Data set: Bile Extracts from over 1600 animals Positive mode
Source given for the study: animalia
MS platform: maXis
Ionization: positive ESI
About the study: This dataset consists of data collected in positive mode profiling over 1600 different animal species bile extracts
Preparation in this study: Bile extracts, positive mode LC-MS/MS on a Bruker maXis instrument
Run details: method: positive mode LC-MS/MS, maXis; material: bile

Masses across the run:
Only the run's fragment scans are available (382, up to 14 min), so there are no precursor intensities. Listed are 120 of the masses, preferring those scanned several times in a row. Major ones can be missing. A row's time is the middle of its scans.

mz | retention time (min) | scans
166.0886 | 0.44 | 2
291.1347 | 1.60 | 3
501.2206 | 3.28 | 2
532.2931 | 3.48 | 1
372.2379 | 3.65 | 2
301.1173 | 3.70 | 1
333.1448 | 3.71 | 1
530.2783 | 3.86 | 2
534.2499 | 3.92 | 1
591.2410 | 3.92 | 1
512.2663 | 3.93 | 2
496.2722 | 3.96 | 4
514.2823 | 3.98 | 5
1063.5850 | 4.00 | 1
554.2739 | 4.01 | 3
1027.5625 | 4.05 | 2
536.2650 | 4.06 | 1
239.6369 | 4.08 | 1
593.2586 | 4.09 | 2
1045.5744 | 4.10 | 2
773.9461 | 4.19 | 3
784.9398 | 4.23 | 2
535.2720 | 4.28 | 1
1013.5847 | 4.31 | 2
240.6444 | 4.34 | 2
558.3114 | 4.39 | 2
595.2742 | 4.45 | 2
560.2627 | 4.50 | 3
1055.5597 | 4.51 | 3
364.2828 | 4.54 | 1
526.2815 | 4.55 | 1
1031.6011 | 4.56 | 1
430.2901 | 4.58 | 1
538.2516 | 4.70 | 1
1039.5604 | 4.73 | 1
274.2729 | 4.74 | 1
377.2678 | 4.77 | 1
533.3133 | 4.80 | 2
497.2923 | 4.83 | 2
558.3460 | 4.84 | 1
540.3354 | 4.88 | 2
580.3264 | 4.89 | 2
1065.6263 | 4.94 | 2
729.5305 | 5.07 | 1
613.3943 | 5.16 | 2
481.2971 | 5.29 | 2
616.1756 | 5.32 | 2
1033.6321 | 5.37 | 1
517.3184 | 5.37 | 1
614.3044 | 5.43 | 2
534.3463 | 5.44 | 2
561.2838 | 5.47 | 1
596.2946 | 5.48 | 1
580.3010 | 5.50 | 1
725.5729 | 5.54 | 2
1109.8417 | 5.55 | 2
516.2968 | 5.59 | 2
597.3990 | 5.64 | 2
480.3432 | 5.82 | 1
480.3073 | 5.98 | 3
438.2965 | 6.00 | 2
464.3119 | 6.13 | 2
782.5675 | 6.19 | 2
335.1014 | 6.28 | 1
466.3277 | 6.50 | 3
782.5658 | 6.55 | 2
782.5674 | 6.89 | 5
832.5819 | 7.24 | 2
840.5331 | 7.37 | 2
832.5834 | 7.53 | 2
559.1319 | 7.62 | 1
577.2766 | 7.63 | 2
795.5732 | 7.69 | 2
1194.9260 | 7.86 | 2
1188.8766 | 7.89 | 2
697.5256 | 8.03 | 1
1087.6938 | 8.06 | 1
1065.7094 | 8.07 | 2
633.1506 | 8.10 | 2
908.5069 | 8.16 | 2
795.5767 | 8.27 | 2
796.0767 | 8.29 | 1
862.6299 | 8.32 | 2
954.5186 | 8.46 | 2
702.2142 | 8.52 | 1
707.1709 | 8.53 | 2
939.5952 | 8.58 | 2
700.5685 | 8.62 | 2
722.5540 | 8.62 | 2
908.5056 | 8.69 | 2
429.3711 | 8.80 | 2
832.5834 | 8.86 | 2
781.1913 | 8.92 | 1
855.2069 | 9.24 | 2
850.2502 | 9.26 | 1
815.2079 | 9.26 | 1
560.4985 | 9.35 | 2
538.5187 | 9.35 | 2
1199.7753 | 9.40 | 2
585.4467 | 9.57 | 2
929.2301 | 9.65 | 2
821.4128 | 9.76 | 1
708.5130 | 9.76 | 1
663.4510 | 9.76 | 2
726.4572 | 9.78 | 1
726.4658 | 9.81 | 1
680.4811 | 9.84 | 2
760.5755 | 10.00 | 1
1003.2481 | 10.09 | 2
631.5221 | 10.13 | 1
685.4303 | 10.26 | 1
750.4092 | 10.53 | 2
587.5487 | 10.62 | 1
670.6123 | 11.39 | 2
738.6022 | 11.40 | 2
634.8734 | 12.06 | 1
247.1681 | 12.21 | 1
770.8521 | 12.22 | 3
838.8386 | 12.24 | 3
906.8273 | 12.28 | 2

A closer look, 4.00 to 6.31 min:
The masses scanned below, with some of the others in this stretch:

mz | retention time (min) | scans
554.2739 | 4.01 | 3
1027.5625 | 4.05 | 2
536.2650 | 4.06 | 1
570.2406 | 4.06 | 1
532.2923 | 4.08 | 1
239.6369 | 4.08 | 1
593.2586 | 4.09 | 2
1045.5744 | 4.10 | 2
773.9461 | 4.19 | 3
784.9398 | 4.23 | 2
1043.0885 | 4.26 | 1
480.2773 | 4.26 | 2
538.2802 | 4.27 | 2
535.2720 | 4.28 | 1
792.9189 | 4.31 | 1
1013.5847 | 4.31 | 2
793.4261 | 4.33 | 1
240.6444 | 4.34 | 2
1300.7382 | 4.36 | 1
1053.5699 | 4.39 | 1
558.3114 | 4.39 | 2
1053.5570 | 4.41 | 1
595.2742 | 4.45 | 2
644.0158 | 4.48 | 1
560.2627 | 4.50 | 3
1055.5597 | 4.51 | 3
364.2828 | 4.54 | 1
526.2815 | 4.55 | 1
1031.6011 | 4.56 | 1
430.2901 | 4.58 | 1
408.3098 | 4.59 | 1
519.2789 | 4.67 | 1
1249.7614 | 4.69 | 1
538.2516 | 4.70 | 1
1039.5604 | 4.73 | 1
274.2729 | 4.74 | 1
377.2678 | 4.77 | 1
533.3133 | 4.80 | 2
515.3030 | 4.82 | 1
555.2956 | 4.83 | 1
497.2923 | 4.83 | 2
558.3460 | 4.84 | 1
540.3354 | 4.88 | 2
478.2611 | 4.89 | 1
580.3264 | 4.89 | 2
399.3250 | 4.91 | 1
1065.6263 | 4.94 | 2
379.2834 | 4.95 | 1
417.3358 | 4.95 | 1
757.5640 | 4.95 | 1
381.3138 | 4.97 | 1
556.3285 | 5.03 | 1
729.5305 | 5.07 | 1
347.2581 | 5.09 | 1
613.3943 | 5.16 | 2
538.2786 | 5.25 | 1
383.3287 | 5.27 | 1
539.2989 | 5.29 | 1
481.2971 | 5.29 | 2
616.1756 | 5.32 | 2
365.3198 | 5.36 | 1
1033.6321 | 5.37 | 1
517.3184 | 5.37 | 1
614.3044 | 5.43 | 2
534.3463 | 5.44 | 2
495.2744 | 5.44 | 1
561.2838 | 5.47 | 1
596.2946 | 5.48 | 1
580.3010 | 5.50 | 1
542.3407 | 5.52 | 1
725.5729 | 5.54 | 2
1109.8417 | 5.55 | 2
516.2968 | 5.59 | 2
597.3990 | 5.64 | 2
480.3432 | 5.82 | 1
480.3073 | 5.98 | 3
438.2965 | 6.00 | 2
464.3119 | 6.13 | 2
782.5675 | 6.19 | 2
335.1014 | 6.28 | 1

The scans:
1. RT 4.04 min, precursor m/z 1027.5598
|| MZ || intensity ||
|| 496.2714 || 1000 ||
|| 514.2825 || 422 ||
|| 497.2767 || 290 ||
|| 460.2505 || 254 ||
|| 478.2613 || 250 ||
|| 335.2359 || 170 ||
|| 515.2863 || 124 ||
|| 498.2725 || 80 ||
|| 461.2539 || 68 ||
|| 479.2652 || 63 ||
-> Ion formula C52H87N2O14S2+; adduct and structure open.

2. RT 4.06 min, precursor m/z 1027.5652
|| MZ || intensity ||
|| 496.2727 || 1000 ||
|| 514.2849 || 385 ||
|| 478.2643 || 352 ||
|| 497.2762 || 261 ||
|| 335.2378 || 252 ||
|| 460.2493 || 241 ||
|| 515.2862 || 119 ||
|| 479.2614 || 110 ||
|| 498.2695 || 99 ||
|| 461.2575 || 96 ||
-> Ion formula C52H87N2O14S2+; adduct and structure open.

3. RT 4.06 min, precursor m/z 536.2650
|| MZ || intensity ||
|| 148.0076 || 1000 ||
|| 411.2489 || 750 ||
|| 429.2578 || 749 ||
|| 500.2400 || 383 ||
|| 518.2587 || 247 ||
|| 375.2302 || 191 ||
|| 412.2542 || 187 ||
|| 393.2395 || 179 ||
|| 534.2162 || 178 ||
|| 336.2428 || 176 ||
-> Ion formula C26H43NNaO7S+; adduct and structure open.

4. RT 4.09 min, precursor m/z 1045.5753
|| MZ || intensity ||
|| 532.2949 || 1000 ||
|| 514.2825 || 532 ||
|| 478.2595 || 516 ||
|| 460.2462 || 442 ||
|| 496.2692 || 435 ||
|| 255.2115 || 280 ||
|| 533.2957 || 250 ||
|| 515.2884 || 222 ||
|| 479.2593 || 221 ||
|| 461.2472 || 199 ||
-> Best ion formula, uncertain: C52H89N2O15S2+. This ion alone may not settle the call.

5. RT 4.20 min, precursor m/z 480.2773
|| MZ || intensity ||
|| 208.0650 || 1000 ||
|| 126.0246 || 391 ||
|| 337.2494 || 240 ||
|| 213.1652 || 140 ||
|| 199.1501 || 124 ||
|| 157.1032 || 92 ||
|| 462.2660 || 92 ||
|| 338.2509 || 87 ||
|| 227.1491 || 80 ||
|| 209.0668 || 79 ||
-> [M+H-2H2O]+ of C26H45NO7S: Taurocholic acid, CC(CCC(=O)NCCS(=O)(=O)O)C1CCC2C3C(O)CC4CC(O)CCC4(C)C3CC(O)C12C, or an isomer much like it. Likely class: Steroids and steroid derivatives.

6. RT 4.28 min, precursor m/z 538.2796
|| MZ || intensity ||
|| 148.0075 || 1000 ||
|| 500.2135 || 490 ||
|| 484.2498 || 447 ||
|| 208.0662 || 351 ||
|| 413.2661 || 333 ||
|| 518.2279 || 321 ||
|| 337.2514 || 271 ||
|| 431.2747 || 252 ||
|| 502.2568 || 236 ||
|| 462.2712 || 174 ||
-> Comes out with scan 5, and the two masses fit one molecule, C26H45NO7S, as [M+H-2H2O]+ there and [M+Na]+ here. The ion is then C26H45NNaO7S+.

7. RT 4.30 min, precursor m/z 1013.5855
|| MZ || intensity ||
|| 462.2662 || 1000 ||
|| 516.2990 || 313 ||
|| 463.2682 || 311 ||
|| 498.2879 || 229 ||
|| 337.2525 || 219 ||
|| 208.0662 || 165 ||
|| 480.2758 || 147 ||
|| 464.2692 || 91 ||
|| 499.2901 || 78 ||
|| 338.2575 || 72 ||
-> Best ion formula, uncertain: C52H89N2O13S2+. This ion alone may not settle the call.

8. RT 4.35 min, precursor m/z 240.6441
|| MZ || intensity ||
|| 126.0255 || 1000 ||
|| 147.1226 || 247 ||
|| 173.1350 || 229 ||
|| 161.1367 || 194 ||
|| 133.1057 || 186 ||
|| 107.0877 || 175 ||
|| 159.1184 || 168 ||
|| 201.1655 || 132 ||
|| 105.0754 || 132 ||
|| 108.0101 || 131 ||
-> No annotation.

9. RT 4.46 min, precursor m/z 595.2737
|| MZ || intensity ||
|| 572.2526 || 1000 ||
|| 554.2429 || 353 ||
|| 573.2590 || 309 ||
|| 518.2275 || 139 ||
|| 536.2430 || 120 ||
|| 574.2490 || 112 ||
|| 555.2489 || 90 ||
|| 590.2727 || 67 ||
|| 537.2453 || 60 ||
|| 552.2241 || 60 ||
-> Best ion formula, uncertain: C29H48KO8S+. This ion alone may not settle the call. Some main peaks are unassigned, so the spectrum may be mixed.

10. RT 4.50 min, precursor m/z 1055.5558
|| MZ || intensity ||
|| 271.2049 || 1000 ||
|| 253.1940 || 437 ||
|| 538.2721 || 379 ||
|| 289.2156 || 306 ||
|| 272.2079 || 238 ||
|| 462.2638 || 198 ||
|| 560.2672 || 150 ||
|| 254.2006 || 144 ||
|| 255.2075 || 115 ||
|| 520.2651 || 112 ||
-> Best ion formula, uncertain: C52H90N2NaO14S2+. What was isolated is the M+2 isotope of that ion.

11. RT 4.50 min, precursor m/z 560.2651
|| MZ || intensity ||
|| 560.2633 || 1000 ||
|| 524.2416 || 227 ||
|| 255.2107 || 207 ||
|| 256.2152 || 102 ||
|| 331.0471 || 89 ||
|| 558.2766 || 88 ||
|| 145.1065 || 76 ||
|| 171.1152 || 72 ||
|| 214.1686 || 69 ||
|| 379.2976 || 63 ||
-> Precursor loses 2 H2O to 524.2416.

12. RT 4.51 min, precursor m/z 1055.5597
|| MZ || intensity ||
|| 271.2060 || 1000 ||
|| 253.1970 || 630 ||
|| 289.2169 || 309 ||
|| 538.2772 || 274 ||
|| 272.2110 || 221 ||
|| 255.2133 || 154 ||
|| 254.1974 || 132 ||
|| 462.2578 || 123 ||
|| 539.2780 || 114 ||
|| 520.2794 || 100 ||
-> Best ion formula, uncertain: C52H90N2NaO14S2+. What was isolated is the M+2 isotope of that ion.

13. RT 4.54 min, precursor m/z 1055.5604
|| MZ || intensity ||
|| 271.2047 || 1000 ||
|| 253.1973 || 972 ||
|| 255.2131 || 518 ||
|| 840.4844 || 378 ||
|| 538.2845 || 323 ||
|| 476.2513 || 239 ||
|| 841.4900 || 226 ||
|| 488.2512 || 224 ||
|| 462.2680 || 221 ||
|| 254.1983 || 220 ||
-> Best ion formula, uncertain: C52H90N2NaO14S2+. What was isolated is the M+2 isotope of that ion.

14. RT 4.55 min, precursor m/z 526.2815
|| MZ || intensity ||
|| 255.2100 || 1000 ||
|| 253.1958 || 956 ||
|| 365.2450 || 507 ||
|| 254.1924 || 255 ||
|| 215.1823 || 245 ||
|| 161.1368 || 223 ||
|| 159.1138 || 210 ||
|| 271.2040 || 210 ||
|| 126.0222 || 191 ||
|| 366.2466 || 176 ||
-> Best ion formula, uncertain: C27H44NO7S+.

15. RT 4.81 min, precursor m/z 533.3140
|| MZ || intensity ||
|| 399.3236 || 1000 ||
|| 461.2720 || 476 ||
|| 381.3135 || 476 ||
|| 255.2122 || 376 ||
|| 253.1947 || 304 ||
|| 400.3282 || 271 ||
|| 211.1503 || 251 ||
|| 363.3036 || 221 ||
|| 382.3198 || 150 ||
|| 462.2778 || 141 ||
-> Ion formula C27H49O8S+; adduct and structure open. Some main peaks are unassigned, so the spectrum may be mixed.

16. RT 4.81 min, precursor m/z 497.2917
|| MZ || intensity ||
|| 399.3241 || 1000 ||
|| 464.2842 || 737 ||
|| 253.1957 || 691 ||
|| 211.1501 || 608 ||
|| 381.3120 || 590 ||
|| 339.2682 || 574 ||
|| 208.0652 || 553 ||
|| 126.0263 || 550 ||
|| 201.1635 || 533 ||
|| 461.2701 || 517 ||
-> Ion formula C27H45O6S+; adduct and structure open.

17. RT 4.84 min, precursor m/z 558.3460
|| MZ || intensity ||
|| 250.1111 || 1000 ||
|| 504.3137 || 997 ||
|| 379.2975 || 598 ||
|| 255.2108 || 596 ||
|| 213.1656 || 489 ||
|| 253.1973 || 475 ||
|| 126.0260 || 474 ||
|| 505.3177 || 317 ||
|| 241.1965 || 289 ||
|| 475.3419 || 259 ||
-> Precursor loses 3 H2O to 504.3137. [M+H]+ of C29H51NO7S; a weak lead is CC(CCCC(C)C1CCC2C3C(O)CC4CC(O)CCC4(C)C3CC(O)C12C)C(=O)NCCS(=O)(=O)O or something close to it.
Possible structures for C29H51NO7S [M+H]+ (probability): CC(CCCC(C)C1CCC2C3C(O)CC4CC(O)CCC4(C)C3CC(O)C12C)C(=O)NCCS(=O)(=O)O 0.27 | CC(CCCC(C)C1C(O)CC2C3C(O)CC4CC(O)CCC4(C)C3CCC21C)C(=O)NCCS(=O)(=O)O (in silico) 0.06 | CC(CCCC(C)C1CCC2C3C(O)CC4CC(O)CC(O)C4(C)C3CCC12C)C(=O)NCCS(=O)(=O)O 0.05 | none of these 0.62

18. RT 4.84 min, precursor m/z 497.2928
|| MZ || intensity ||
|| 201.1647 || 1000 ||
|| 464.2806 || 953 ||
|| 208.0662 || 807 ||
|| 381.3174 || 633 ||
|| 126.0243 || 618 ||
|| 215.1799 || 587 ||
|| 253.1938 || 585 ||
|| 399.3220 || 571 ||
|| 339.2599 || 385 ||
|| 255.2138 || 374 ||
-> Ion formula C27H45O6S+; adduct and structure open.

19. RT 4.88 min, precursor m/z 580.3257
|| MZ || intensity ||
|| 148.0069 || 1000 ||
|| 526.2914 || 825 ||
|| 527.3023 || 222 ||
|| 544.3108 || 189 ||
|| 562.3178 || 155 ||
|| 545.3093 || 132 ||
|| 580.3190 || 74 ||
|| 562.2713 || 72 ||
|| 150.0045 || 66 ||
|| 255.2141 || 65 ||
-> Appears at about the same time as scan 17, and the two masses fit one molecule, C29H51NO7S, as [M+H]+ there and [M+Na]+ here. That would make the ion C29H51NNaO7S+.

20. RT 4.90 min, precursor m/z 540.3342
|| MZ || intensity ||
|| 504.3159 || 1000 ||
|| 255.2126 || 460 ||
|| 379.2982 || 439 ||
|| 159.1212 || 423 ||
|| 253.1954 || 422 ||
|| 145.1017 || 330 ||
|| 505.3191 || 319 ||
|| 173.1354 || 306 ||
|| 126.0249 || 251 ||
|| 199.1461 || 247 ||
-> Ion formula C29H50NO6S+; adduct and structure open.

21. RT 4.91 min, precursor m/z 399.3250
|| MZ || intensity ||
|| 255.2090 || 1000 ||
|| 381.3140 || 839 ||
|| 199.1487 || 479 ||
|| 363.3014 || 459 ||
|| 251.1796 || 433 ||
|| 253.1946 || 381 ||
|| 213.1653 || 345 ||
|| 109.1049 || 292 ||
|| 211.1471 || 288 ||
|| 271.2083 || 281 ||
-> Ion formula C27H43O2+; adduct and structure open.

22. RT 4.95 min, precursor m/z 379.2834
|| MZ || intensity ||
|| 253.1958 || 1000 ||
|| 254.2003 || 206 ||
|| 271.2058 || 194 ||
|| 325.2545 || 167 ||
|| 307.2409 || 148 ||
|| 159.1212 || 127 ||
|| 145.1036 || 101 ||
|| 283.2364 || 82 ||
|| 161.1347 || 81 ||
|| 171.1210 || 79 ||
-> Precursor loses 3 H2O to 325.2545. Best ion formula, uncertain: C23H39O4+. Some main peaks are unassigned, so the spectrum may be mixed.

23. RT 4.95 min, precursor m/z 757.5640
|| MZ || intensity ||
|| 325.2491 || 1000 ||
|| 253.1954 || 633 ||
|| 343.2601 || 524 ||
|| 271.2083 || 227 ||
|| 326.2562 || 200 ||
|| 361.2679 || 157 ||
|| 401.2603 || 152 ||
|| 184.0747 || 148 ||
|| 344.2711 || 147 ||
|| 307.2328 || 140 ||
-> Unknown.

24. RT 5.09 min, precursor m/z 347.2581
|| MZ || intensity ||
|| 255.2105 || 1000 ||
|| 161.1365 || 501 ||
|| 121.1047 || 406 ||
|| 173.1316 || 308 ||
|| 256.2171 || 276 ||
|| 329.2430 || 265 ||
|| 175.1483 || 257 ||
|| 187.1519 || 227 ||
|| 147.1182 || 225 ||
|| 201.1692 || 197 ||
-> Best ion formula, uncertain: C22H35O3+. This ion alone may not settle the call.

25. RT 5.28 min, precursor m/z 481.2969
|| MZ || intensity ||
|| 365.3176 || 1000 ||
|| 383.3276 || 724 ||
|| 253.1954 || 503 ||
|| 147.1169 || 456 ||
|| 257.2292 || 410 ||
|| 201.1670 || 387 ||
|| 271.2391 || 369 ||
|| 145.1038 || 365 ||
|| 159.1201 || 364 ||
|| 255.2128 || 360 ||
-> Level 3: related to the [M+H-2H2O]+ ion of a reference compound, CC(CCCC(C)(O)COS(=O)(=O)O)C1CCC2C3C(O)CC4CC(O)CCC4(C)C3CC(O)C12C, with -O (-15.9949 Da). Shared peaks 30, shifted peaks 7. Ion formula C27H45O5S+. The formula is firmer than the structure.

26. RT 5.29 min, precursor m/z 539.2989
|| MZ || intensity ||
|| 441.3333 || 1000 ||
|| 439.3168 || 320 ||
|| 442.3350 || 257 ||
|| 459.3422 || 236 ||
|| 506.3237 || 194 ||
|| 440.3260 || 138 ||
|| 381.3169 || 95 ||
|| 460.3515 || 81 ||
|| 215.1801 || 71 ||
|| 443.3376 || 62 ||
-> C27H48NaO7S+; most likely C27H48O7S as [M+Na]+. No structure assigned.
Possible structures for C27H48O7S [M+Na]+ (probability): CC(CO)CCCC(C)C1CCC2C3C(O)CC4C(O)C(OS(=O)(=O)O)CCC4(C)C3CCC12C 0.07 | CC(C)C(CCC(C)C1CC(O)C2C3CC(O)C4CC(O)CCC4(C)C3CCC12C)OS(=O)(=O)O 0.07 | none of these 0.86

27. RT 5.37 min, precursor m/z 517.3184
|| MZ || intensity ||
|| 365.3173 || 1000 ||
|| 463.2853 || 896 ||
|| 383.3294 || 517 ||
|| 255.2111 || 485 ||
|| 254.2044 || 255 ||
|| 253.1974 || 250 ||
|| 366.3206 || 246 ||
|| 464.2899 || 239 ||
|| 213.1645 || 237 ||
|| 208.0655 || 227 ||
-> Comes out with scan 26, and the two masses fit one molecule, C27H48O7S, as [M+Na]+ there and [M+H]+ here. The ion is then C27H49O7S+.

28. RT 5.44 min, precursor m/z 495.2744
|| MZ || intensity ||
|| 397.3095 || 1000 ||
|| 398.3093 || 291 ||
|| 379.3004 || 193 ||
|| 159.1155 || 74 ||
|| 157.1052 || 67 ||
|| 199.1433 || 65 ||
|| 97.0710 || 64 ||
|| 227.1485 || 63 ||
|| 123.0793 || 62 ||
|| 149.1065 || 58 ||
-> Ion formula C27H43O6S+; adduct and structure open. A better scan would help confirm this.

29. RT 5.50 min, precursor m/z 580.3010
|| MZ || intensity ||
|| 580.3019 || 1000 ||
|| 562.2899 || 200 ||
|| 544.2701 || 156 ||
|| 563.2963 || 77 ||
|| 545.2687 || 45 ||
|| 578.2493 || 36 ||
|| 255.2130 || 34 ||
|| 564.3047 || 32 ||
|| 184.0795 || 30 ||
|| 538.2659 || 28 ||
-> Precursor loses H2O to 562.2899. Best ion formula, uncertain: C29H51KNO6S+. This ion alone may not settle the call.

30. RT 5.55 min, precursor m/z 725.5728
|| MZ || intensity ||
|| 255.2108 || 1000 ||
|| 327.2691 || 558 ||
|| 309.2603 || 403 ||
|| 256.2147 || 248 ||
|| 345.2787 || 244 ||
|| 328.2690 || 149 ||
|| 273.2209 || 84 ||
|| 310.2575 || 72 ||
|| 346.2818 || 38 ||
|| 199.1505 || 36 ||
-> Best ion formula, uncertain: C46H77O6+.

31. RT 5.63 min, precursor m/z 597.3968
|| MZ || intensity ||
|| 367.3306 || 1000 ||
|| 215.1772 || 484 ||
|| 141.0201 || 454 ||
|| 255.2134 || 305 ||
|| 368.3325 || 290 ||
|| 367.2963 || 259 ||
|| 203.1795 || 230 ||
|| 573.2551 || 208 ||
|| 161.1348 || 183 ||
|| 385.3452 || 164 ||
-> Ion formula C33H57O9+; adduct and structure open. A better scan would help confirm this. Some main peaks are unassigned, so the spectrum may be mixed.

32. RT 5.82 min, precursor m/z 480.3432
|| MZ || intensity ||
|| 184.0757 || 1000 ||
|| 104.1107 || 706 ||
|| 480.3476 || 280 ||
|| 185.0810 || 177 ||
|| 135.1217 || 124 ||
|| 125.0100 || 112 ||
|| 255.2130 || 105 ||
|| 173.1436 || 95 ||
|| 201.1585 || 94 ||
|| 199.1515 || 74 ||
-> Best ion formula, uncertain: C24H51NO6P+.

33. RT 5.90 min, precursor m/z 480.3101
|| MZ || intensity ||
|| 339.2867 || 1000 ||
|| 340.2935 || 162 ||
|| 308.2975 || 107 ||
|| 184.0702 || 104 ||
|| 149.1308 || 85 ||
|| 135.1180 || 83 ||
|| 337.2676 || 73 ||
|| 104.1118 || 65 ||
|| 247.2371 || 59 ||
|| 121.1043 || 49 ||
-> Ion formula C23H47NO7P+; adduct and structure open. Likely class: Glycerophospholipids.

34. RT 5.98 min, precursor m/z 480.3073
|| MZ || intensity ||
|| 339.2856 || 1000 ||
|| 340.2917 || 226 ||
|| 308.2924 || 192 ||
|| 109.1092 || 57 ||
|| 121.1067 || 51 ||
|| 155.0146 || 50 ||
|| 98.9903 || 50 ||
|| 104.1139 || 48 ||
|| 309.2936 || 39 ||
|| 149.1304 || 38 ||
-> Fragments are those of a lysophosphatidylethanolamine. Mass fits LPE 18:1, C23H46NO7P, as [M+H]+. Double-bond position and branching are not determined.

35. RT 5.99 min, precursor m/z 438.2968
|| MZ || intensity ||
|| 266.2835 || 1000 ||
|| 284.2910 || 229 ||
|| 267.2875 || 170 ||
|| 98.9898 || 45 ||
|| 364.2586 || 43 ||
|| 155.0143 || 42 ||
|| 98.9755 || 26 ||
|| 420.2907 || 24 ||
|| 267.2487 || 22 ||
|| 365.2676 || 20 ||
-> C21H45NO6P+; most likely C21H44NO6P as [M+H]+. No structure assigned. Likely class: Glycerophospholipids.

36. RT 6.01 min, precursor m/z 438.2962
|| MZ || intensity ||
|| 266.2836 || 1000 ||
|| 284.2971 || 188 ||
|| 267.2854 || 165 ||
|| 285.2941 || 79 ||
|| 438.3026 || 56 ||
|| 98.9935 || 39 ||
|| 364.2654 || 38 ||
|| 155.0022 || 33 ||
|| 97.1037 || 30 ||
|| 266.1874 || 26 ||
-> C21H45NO6P+; most likely C21H44NO6P as [M+H]+. No structure assigned.

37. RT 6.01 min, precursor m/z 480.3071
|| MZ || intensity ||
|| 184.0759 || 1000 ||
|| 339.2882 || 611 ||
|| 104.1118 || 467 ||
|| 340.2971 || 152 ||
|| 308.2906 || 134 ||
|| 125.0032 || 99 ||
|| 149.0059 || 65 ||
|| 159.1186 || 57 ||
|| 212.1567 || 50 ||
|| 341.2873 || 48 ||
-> Ion formula C23H47NO7P+; adduct and structure open.

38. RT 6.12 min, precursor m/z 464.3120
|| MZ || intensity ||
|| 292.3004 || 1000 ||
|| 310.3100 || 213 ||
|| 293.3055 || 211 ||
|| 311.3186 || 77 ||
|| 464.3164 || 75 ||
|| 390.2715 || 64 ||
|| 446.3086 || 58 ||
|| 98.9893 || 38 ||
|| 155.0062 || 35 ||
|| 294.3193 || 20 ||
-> C23H47NO6P+; most likely C23H46NO6P as [M+H]+. No structure assigned.
Possible structures for C23H46NO6P [M+H]+ (probability): CCCCCC=CCC=CCCCCCCCCNCCOP(=O)(O)OCC(O)CO (in silico) 0.14 | none of these 0.86

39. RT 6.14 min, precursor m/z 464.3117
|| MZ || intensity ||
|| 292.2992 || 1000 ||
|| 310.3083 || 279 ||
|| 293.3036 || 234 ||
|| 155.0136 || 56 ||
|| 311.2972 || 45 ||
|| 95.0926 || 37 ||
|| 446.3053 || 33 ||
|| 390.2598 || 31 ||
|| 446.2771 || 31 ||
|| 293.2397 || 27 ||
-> C23H47NO6P+; most likely C23H46NO6P as [M+H]+. No structure assigned.
Possible structures for C23H46NO6P [M+H]+ (probability): CCCCCC=CCC=CCCCCCCCCNCCOP(=O)(O)OCC(O)CO (in silico) 0.14 | none of these 0.86

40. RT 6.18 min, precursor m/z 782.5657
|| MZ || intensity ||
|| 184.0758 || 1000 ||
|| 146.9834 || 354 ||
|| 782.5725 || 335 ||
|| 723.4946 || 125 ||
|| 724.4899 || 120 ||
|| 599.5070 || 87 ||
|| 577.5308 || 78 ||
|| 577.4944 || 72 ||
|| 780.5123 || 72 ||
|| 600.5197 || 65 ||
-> Ion formula C42H82NNaO8P+; adduct and structure open. Likely class: Glycerophospholipids.

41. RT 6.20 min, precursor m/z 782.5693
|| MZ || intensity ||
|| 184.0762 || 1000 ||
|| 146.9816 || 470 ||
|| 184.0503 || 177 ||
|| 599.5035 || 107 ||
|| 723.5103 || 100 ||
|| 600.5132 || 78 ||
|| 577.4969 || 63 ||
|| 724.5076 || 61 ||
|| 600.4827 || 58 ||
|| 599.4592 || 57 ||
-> A weak lead: PC 36:4, C44H80NO8P, [M+H]+.

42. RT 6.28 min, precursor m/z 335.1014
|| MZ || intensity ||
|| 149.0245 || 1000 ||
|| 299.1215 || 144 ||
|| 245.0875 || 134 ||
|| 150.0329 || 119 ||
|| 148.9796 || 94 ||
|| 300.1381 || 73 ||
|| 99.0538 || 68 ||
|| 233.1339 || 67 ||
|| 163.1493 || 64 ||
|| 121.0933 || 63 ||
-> C16H21ClNaO4+; most likely C16H21ClO4 as [M+Na]+. No structure assigned. A better scan would help confirm this.
Possible structures for C16H21ClO4 [M+Na]+ (probability): 1-O-butyl 2-O-(1-chlorobutyl) benzene-1,2-dicarboxylate, CCCCOC(=O)c1ccccc1C(=O)OC(Cl)CCC 0.06 | 1-O-butyl 2-O-(4-chlorobutyl) benzene-1,2-dicarboxylate, CCCCOC(=O)c1ccccc1C(=O)OCCCCCl 0.05 | none of these 0.89

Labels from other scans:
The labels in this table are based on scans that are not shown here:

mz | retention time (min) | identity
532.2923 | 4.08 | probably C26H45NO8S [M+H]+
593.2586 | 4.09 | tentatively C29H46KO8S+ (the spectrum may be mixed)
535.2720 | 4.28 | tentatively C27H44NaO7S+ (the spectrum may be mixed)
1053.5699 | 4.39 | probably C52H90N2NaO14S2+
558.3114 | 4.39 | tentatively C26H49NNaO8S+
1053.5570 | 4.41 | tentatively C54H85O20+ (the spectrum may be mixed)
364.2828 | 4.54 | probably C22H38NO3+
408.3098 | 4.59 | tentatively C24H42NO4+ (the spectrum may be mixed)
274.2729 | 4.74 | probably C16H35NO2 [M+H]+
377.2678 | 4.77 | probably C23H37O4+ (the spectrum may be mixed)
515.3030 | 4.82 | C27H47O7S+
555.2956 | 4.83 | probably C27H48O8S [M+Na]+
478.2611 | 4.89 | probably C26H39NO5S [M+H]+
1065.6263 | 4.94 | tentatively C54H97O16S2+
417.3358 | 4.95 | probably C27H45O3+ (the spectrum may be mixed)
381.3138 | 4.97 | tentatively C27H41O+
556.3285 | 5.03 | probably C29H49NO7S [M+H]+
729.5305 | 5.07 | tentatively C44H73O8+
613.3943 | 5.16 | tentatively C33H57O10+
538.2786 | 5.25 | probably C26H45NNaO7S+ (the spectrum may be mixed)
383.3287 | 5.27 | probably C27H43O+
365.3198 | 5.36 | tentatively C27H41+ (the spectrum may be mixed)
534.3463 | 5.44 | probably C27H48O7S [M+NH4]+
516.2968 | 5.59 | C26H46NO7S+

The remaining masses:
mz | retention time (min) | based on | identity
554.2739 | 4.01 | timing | probably [M+Na]+ of the molecule that gives 532.2923 (C26H45NO8S)
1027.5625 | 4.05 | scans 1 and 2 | C52H87N2O14S2+
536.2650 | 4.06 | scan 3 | C26H43NNaO7S+
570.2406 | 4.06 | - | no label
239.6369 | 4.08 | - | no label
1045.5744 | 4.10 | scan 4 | tentatively C52H89N2O15S2+
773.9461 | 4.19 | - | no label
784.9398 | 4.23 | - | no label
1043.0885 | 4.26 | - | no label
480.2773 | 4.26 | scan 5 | Taurocholic acid or an isomer, C26H45NO7S [M+H-2H2O]+
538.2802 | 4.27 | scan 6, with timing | probably [M+Na]+ of the molecule that gives 480.2773 (Taurocholic acid or an isomer)
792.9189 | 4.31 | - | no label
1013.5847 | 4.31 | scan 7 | tentatively C52H89N2O13S2+
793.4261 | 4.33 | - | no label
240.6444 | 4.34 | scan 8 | no label
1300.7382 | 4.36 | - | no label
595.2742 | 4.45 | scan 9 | tentatively C29H48KO8S+ (the spectrum may be mixed)
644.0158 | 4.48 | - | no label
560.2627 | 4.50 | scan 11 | no label
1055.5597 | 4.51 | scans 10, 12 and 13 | perhaps an isotope peak of C52H90N2NaO14S2+
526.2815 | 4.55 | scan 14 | tentatively C27H44NO7S+
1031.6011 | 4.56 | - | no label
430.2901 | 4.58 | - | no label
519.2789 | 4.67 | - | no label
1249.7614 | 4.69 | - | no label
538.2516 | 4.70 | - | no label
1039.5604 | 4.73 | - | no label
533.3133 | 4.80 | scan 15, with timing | probably [M+H]+ of the molecule that gives 555.2956 (C27H48O8S)
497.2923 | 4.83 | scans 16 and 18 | C27H45O6S+
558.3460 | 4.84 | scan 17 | tentatively CC(CCCC(C)C1CCC2C3C(O)CC4CC(O)CCC4(C)C3CC(O)C12C)C(=O)NCCS(=O)(=O)O or an isomer, C29H51NO7S [M+H]+
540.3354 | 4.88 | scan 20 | C29H50NO6S+
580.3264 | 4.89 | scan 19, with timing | probably [M+Na]+ of the molecule that gives 558.3460 (C29H51NO7S)
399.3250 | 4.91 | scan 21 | C27H43O2+
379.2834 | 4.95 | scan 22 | tentatively C23H39O4+ (the spectrum may be mixed)
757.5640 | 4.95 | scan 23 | no label
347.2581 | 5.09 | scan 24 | tentatively C22H35O3+
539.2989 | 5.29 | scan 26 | probably C27H48O7S [M+Na]+
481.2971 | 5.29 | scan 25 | C27H45O5S+
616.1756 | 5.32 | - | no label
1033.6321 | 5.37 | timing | probably [2M+H]+ of the molecule that gives 534.3463 (C27H48O7S)
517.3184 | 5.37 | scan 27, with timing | probably [M+H]+ of the molecule that gives 539.2989 (C27H48O7S)
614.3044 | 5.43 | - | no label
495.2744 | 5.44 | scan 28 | probably C27H43O6S+
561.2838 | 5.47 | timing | probably [M+2Na-H]+ of the molecule that gives 534.3463 (C27H48O7S)
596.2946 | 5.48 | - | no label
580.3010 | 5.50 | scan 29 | tentatively C29H51KNO6S+
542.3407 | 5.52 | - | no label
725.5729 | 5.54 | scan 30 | tentatively C46H77O6+
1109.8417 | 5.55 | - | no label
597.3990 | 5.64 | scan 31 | probably C33H57O9+ (the spectrum may be mixed)
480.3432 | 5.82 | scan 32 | tentatively C24H51NO6P+
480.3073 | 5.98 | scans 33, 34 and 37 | LPE 18:1, C23H46NO7P [M+H]+
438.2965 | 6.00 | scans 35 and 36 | probably C21H44NO6P [M+H]+
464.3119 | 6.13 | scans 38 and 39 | probably C23H46NO6P [M+H]+
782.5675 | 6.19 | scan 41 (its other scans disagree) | tentatively PC 36:4, C44H80NO8P [M+H]+
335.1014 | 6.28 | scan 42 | probably C16H21ClO4 [M+Na]+

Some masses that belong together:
- At 4.08 min, 2 masses probably come from one molecule, C26H45NO8S: 532.2923 [M+H]+ and 554.2739 [M+Na]+.
- At 4.26 min, 2 masses probably come from one molecule, Taurocholic acid or an isomer (C26H45NO7S): 480.2773 [M+H-2H2O]+ and 538.2802 [M+Na]+.
- At 4.83 min, 2 masses probably come from one molecule, C27H48O8S: 555.2956 [M+Na]+ and 533.3133 [M+H]+.
- At 4.84 min, 2 masses probably come from one molecule, tentatively CC(CCCC(C)C1CCC2C3C(O)CC4CC(O)CCC4(C)C3CC(O)C12C)C(=O)NCCS(=O)(=O)O or an isomer (C29H51NO7S): 558.3460 [M+H]+ and 580.3264 [M+Na]+.
- At 5.29 min, 2 masses probably come from one molecule, C27H48O7S: 539.2989 [M+Na]+ and 517.3184 [M+H]+.
- At 5.44 min, 3 masses probably come from one molecule, C27H48O7S: 534.3463 [M+NH4]+, 561.2838 [M+2Na-H]+ and 1033.6321 [2M+H]+.